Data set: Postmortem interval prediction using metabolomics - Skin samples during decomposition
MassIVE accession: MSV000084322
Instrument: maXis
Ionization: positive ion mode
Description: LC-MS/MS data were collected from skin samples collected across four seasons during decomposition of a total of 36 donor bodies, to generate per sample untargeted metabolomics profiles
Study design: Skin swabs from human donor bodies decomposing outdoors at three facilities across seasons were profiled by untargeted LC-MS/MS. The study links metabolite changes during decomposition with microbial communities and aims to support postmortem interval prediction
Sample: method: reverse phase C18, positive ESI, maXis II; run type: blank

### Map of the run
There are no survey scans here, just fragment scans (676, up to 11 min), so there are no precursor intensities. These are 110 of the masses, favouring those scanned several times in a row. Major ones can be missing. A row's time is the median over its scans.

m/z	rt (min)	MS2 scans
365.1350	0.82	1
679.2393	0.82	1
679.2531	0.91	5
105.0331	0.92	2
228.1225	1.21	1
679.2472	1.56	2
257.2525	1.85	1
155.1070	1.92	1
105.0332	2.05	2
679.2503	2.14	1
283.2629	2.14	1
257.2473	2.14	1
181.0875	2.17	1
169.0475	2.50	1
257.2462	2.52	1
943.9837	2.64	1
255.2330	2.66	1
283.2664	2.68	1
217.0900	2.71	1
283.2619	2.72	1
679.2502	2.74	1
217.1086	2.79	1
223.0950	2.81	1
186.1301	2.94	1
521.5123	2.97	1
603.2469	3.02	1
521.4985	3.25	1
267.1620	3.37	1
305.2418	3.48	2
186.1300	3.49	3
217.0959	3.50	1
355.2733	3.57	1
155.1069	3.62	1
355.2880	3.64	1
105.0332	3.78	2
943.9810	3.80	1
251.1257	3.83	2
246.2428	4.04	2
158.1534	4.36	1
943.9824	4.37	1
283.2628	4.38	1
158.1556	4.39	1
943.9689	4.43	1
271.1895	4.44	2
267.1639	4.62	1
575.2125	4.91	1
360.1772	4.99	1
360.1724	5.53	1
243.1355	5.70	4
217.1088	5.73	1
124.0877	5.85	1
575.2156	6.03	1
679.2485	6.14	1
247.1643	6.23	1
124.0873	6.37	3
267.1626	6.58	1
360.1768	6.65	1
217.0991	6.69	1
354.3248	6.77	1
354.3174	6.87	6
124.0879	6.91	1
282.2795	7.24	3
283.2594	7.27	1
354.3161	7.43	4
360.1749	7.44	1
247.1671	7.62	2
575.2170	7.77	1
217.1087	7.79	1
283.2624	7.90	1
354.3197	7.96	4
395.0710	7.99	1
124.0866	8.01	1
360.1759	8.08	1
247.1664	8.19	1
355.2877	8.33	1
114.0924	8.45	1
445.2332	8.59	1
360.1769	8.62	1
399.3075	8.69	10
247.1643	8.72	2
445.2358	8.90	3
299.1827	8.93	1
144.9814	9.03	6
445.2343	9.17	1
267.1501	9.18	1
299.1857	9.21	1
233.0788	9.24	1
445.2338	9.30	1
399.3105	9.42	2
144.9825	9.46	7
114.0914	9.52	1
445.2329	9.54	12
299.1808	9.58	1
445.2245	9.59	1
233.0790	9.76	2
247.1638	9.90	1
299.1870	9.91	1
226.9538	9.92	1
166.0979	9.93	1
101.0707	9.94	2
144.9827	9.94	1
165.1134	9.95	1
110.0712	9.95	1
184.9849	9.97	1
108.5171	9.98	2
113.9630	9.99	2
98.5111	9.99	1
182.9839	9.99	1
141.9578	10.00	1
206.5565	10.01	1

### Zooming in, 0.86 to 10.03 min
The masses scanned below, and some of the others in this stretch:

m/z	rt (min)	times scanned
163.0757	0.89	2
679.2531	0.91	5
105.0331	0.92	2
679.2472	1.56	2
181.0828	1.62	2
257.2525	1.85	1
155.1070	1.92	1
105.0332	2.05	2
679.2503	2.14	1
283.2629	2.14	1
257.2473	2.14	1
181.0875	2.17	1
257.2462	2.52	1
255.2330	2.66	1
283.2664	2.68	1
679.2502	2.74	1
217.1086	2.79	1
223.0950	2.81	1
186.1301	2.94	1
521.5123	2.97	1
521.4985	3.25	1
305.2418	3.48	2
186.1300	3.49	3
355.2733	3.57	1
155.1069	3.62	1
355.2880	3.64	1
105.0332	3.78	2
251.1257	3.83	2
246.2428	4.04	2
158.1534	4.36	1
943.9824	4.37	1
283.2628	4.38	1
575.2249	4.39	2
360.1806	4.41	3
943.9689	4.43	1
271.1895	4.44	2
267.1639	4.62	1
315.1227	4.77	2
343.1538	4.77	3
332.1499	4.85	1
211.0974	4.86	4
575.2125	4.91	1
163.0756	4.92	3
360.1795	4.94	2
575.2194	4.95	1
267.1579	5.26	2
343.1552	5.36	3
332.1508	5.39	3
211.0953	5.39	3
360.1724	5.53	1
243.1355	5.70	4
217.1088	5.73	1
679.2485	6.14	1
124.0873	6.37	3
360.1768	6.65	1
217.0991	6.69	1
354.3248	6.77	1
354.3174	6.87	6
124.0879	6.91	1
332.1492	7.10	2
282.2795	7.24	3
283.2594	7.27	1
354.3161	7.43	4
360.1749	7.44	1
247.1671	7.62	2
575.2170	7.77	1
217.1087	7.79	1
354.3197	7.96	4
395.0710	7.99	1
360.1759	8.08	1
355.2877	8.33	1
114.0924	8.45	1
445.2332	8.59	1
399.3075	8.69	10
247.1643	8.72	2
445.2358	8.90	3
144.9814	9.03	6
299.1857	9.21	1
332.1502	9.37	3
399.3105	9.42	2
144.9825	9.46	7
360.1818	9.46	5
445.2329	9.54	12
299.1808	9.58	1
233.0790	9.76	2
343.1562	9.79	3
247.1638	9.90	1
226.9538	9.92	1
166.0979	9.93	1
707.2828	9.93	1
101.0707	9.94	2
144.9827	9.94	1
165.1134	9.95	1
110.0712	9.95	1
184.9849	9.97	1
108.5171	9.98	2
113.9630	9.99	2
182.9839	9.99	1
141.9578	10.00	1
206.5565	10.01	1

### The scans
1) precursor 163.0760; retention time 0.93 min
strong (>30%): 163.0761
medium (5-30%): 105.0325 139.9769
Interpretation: Composition C10H11O2+; not identified further.
Candidates, with the chance of each: Benzoylacetone, CC(=O)CC(=O)c1ccccc1 as [M+H]+ 0.15 | Allyl benzoate, C=CCOC(=O)c1ccccc1 as [M+H]+ 0.15 | 3-hydroxypropyl benzoate, O=C(OCCCO)c1ccccc1 as [M+H-H2O]+ 0.05 | cyclopropyl benzoate, O=C(OC1CC1)c1ccccc1 as [M+H]+ 0.04 | none of these 0.61

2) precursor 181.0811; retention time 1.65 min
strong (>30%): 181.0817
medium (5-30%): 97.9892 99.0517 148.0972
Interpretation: Ion formula probably C8H14NaO3+. This ion alone may not settle the call.

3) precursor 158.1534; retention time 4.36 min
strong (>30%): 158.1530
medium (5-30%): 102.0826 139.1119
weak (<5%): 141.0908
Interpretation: Composition C9H20NO+; not identified further. A better scan would help confirm this.

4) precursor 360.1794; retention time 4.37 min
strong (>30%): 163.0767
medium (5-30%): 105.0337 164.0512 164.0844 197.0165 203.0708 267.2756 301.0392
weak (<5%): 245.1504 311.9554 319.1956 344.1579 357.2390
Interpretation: Fragments: 203.0708 C12H11O3+, 163.0767 C10H11O2+, 105.0337 C7H5O+. Tentatively Di(propylene glycol) dibenzoate, CC(COCC(C)OC(=O)c1ccccc1)OC(=O)c1ccccc1 (C20H22O5, [M+NH4]+). Likely class: Benzene and substituted derivatives.
Candidates for C20H22O5 [M+NH4]+, with the chance of each: Di(propylene glycol) dibenzoate, CC(COCC(C)OC(=O)c1ccccc1)OC(=O)c1ccccc1 0.58 | 2-(2-benzoyloxypropoxy)propyl benzoate, CC(COC(=O)c1ccccc1)OCC(C)OC(=O)c1ccccc1 0.14 | 2-(1-benzoyloxypropan-2-yloxy)propyl benzoate, CC(COC(=O)c1ccccc1)OC(C)COC(=O)c1ccccc1 0.06 | 3-(3-benzoyloxypropoxy)propyl benzoate, O=C(OCCCOCCCOC(=O)c1ccccc1)c1ccccc1 0.04 | none of these 0.18

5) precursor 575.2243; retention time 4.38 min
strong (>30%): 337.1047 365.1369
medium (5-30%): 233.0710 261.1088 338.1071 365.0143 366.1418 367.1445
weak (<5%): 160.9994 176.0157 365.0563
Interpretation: Ion C31H36NaO9+, likely [M+Na]+ of C31H36O9; structure open.

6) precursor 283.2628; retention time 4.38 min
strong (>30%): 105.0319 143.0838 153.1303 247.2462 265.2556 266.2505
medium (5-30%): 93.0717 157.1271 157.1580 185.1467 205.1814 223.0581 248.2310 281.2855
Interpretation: Assigned ions: 265.2556 C18H33O+, 157.1580 C10H21O+, 93.0717 C7H9+. Composition C18H35O2+; not identified further. Much of the strong signal is not assigned to this ion.

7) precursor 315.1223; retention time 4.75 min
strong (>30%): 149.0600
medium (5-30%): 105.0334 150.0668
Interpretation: Likely Diethylene glycol dibenzoate, O=C(OCCOCCOC(=O)c1ccccc1)c1ccccc1 (C18H18O5, [M+H]+).
Candidates for C18H18O5 [M+H]+, with the chance of each: Diethylene glycol dibenzoate, O=C(OCCOCCOC(=O)c1ccccc1)c1ccccc1 0.84 | none of these 0.16

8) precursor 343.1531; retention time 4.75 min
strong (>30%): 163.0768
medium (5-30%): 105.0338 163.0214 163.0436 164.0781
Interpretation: Tentatively Di(propylene glycol) dibenzoate, CC(COCC(C)OC(=O)c1ccccc1)OC(=O)c1ccccc1 (C20H22O5, [M+H]+). A better scan would help confirm this.
Candidates for C20H22O5 [M+H]+, with the chance of each: Di(propylene glycol) dibenzoate, CC(COCC(C)OC(=O)c1ccccc1)OC(=O)c1ccccc1 0.56 | 2-(2-benzoyloxypropoxy)propyl benzoate, CC(COC(=O)c1ccccc1)OCC(C)OC(=O)c1ccccc1 0.08 | 3-(3-benzoyloxypropoxy)propyl benzoate, O=C(OCCCOCCCOC(=O)c1ccccc1)c1ccccc1 0.05 | none of these 0.31

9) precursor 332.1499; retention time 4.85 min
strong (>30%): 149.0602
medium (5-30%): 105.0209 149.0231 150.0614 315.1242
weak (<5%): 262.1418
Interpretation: Ion formula probably C18H22NO5+. A better scan would help confirm this.
Candidates for C18H18O5 [M+NH4]+, with the chance of each: Diethylene glycol dibenzoate, O=C(OCCOCCOC(=O)c1ccccc1)c1ccccc1 0.29 | none of these 0.71

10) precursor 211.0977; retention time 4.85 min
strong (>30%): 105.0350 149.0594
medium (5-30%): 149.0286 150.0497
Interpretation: Fragment formulas: 149.0594 C9H9O2+, 105.0350 C7H5O+. Likely 2-(2-Hydroxyethoxy)ethyl benzoate, O=C(OCCOCCO)c1ccccc1 (C11H14O4, [M+H]+). Likely class: Benzene and substituted derivatives.
Candidates for C11H14O4 [M+H]+, with the chance of each: 2-(2-Hydroxyethoxy)ethyl benzoate, O=C(OCCOCCO)c1ccccc1 0.81 | none of these 0.19

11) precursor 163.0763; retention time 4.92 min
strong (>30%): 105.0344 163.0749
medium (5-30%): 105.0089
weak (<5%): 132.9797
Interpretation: Ion C10H11O2+, likely [M+H]+ of C10H10O2; structure open. A better scan would help confirm this.
Candidates for C10H10O2 [M+H]+, with the chance of each: Allyl benzoate, C=CCOC(=O)c1ccccc1 0.28 | Benzoylacetone, CC(=O)CC(=O)c1ccccc1 0.07 | cyclopropyl benzoate, O=C(OC1CC1)c1ccccc1 0.03 | none of these 0.62

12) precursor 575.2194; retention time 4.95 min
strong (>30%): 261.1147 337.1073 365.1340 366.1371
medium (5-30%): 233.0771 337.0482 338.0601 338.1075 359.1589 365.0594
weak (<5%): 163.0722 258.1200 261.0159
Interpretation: Peaks explained: 365.1340 C20H22NaO5+, 365.0594 C18H14NaO7+, 261.1147 C15H17O4+, 233.0771 C11H14NaO4+. Ion C31H36NaO9+, likely [M+Na]+ of C31H36O9; structure open.

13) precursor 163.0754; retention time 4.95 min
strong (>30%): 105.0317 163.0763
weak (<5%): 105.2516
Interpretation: Composition C10H11O2+; not identified further. A better scan would help confirm this.

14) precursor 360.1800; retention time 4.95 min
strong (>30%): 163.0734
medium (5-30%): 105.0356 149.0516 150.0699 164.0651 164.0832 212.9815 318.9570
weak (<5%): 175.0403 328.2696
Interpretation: Composition C20H26NO5+; not identified further. A better scan would help confirm this. Much of the strong signal is not assigned to this ion.

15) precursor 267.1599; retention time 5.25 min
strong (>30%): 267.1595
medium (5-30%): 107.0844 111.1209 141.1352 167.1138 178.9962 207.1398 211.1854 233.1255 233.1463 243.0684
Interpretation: Ion formula probably C15H23O4+. A better scan would help confirm this.

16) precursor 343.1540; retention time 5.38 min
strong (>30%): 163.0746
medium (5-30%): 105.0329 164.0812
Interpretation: Tentatively Di(propylene glycol) dibenzoate, CC(COCC(C)OC(=O)c1ccccc1)OC(=O)c1ccccc1 or a related isomer (C20H22O5, [M+H]+). A better scan would help confirm this.
Candidates for C20H22O5 [M+H]+, with the chance of each: Di(propylene glycol) dibenzoate, CC(COCC(C)OC(=O)c1ccccc1)OC(=O)c1ccccc1 0.31 | 2-(2-benzoyloxypropoxy)propyl benzoate, CC(COC(=O)c1ccccc1)OCC(C)OC(=O)c1ccccc1 0.21 | 3-(3-benzoyloxypropoxy)propyl benzoate, O=C(OCCCOCCCOC(=O)c1ccccc1)c1ccccc1 0.08 | 3-(2-benzoyloxypropoxy)propyl benzoate, CC(COCCCOC(=O)c1ccccc1)OC(=O)c1ccccc1 0.03 | none of these 0.37

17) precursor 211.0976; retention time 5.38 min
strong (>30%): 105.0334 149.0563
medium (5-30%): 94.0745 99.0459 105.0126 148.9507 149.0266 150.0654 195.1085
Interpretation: Composition C11H15O4+; not identified further. A better scan would help confirm this. Much of the strong signal is not assigned to this ion.

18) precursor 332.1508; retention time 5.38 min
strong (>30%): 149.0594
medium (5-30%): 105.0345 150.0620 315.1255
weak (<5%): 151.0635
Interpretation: Fragments: 315.1255 C18H19O5+, 149.0594 C9H9O2+, 105.0345 C7H5O+. [M+NH4]+ of C18H18O5: Diethylene glycol dibenzoate, O=C(OCCOCCOC(=O)c1ccccc1)c1ccccc1.
Candidates for C18H18O5 [M+NH4]+, with the chance of each: Diethylene glycol dibenzoate, O=C(OCCOCCOC(=O)c1ccccc1)c1ccccc1 0.95 | none of these 0.05

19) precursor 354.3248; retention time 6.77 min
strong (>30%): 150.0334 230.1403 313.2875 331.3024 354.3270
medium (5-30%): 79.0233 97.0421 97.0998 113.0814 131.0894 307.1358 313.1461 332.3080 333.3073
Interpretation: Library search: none. No confident formula. Small ions: 97.0998 C7H13+.

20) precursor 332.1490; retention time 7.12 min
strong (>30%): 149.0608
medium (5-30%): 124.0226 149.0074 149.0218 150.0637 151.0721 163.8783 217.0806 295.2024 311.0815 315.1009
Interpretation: Fragment formulas: 149.0608 C9H9O2+, 149.0218 C8H5O3+, 124.0226 C2H6NO5+. Composition C18H22NO5+; not identified further.

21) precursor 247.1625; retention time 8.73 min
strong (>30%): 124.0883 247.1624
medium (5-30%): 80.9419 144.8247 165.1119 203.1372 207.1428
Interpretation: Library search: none. Ranked ion formulas (unconfirmed): C11H23N2O4+, score 0.14.

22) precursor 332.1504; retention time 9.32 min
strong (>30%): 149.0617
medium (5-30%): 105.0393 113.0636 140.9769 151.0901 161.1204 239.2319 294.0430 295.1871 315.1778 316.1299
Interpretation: Composition C18H22NO5+; not identified further. A better scan would help confirm this. Much of the strong signal is not assigned to this ion.

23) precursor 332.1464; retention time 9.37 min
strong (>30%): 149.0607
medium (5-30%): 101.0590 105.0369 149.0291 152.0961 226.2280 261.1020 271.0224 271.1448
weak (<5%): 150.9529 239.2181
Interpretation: Composition C18H22NO5+; not identified further. A better scan would help confirm this.

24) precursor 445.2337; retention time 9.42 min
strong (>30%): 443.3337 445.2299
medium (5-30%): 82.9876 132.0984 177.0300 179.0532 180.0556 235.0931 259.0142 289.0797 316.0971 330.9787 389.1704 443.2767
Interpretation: Ion formula probably C20H39NaO7P+. A better scan would help confirm this.

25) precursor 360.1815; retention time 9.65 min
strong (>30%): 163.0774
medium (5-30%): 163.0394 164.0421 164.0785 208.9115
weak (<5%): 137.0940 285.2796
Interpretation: Ion formula probably C20H26NO5+. A better scan would help confirm this. Much of the strong signal is not assigned to this ion.

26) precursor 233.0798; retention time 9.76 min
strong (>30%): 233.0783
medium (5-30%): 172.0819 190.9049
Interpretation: Ion formula probably C11H14NaO4+. This ion alone may not settle the call.

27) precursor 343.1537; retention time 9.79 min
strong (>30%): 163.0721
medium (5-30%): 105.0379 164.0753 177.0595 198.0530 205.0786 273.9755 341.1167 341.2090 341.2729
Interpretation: Composition C20H23O5+; not identified further. A better scan would help confirm this. Much of the strong signal is not assigned to this ion.

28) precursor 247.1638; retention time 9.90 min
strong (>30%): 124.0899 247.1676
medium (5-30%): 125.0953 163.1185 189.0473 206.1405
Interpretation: Composition C12H19N6+; not identified further. A better scan would help confirm this.

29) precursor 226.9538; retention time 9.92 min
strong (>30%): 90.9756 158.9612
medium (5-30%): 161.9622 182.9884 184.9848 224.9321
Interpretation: Likely salt cluster ion.

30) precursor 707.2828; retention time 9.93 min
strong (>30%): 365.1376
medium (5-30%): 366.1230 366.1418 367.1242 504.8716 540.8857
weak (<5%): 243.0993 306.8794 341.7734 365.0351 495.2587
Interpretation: Tentatively Di(propylene glycol) dibenzoate, CC(COCC(C)OC(=O)c1ccccc1)OC(=O)c1ccccc1 (C20H22O5, [2M+Na]+). This ion alone may not settle the call.

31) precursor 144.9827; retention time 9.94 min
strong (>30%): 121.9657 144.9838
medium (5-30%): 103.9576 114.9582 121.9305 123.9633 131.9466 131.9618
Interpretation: Likely inorganic or metal-containing ion.

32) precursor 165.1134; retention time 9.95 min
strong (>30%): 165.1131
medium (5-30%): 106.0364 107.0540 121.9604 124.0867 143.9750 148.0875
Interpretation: Ion formula probably C8H13N4+. A better scan would help confirm this.

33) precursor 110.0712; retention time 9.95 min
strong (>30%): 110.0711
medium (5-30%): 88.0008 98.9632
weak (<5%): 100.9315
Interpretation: Ion formula probably C5H8N3+. A better scan would help confirm this.

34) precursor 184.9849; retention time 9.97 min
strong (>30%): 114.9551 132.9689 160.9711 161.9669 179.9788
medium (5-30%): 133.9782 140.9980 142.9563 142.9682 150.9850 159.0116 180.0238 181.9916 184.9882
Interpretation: Likely inorganic or metal-containing ion. A better scan would help confirm this.

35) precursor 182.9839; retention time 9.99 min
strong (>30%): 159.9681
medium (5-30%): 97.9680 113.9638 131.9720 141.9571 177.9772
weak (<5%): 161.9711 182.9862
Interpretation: Likely inorganic or metal-containing ion.

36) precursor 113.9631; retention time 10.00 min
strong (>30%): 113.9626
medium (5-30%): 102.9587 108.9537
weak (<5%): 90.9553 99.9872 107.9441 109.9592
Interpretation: Likely inorganic or metal-containing ion. A better scan would help confirm this.

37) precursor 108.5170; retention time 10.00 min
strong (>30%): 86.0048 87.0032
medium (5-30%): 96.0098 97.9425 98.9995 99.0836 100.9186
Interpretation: Likely inorganic or metal-containing ion. A better scan would help confirm this.

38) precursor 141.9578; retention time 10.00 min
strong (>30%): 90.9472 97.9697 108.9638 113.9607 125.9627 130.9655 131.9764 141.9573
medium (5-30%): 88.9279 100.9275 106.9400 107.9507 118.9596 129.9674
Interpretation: Likely inorganic or metal-containing ion.

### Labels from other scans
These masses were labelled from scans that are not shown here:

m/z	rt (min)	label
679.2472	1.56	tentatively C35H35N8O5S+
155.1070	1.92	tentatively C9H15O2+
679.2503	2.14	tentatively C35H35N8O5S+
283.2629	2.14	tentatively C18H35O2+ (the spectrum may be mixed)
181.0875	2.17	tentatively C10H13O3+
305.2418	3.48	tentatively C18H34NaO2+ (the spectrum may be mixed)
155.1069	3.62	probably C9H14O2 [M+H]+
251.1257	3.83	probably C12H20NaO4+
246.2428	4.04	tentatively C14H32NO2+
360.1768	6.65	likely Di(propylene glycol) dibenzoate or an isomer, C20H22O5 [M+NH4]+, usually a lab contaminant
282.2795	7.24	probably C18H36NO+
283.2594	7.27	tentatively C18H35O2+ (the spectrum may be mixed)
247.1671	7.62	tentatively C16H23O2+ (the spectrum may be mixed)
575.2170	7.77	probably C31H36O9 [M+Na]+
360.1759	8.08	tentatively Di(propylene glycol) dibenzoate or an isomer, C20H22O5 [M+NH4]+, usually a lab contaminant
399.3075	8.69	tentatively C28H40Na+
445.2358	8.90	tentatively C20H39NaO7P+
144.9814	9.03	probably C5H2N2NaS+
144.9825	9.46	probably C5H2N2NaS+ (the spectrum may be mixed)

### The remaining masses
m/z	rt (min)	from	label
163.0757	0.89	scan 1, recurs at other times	C10H11O2+ (perhaps background, or a peak's tail)
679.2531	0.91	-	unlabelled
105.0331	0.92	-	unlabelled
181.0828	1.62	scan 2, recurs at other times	tentatively C8H14NaO3+ (perhaps background, or a peak's tail)
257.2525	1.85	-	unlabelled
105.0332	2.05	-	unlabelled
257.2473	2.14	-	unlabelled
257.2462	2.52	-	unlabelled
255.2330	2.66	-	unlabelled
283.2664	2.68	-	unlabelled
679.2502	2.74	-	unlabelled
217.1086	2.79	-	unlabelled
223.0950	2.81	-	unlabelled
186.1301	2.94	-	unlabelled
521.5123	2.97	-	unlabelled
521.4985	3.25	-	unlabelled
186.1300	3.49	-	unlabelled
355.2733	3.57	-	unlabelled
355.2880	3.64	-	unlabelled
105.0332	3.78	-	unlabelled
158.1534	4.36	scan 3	probably C9H20NO+
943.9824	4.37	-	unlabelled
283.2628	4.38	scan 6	probably C18H35O2+ (the spectrum may be mixed)
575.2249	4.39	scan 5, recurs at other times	probably C31H36O9 [M+Na]+ (perhaps background, or a peak's tail)
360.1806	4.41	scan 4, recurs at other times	tentatively Di(propylene glycol) dibenzoate, C20H22O5 [M+NH4]+, usually a lab contaminant (perhaps background, or a peak's tail)
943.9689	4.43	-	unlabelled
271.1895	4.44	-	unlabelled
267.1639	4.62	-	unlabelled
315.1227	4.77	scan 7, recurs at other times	likely Diethylene glycol dibenzoate, C18H18O5 [M+H]+, usually a lab contaminant (perhaps background, or a peak's tail)
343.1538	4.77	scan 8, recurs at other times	tentatively Di(propylene glycol) dibenzoate, C20H22O5 [M+H]+, usually a lab contaminant (perhaps background, or a peak's tail)
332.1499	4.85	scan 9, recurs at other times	tentatively C18H22NO5+ (perhaps background, or a peak's tail)
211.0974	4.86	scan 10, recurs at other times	likely 2-(2-Hydroxyethoxy)ethyl benzoate, C11H14O4 [M+H]+, usually a lab contaminant (perhaps background, or a peak's tail)
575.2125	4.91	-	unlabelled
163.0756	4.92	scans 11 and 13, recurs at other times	probably C10H10O2 [M+H]+ (perhaps background, or a peak's tail)
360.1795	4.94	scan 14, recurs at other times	probably C20H26NO5+ (the spectrum may be mixed) (perhaps background, or a peak's tail)
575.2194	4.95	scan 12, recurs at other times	probably C31H36O9 [M+Na]+ (perhaps background, or a peak's tail)
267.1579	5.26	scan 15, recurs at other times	tentatively C15H23O4+ (perhaps background, or a peak's tail)
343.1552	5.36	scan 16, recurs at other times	tentatively Di(propylene glycol) dibenzoate or an isomer, C20H22O5 [M+H]+, usually a lab contaminant (perhaps background, or a peak's tail)
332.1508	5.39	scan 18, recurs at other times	Diethylene glycol dibenzoate, C18H18O5 [M+NH4]+, usually a lab contaminant (perhaps background, or a peak's tail)
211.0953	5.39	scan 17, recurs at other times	probably C11H15O4+ (the spectrum may be mixed) (perhaps background, or a peak's tail)
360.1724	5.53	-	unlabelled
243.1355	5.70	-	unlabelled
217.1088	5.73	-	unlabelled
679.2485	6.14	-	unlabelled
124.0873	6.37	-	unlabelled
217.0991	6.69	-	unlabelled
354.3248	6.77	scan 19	unlabelled
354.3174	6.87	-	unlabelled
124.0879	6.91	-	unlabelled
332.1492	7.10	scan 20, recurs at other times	C18H22NO5+ (perhaps background, or a peak's tail)
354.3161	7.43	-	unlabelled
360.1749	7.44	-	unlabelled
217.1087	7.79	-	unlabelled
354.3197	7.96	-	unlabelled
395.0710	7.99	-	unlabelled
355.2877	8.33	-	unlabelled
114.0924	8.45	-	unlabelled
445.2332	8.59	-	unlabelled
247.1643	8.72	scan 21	unlabelled
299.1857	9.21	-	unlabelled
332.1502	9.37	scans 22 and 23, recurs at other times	probably C18H22NO5+ (the spectrum may be mixed) (perhaps background, or a peak's tail)
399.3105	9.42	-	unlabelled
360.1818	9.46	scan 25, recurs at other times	tentatively C20H26NO5+ (the spectrum may be mixed) (perhaps background, or a peak's tail)
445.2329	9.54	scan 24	tentatively C20H39NaO7P+
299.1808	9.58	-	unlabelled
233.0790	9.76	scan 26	tentatively C11H14NaO4+
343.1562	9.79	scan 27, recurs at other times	probably C20H23O5+ (the spectrum may be mixed) (perhaps background, or a peak's tail)
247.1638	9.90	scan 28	probably C12H19N6+
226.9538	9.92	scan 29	probably a salt cluster ion
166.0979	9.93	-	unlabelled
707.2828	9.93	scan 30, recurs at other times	tentatively Di(propylene glycol) dibenzoate, C20H22O5 [2M+Na]+, usually a lab contaminant (perhaps background, or a peak's tail)
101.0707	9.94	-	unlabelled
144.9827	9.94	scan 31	probably an inorganic or metal-containing ion
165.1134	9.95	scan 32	tentatively C8H13N4+
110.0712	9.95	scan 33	tentatively C5H8N3+
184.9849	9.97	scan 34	probably an inorganic or metal-containing ion
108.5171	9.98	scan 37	probably an inorganic or metal-containing ion
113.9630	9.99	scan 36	probably an inorganic or metal-containing ion
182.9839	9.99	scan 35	probably an inorganic or metal-containing ion
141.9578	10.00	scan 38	probably an inorganic or metal-containing ion
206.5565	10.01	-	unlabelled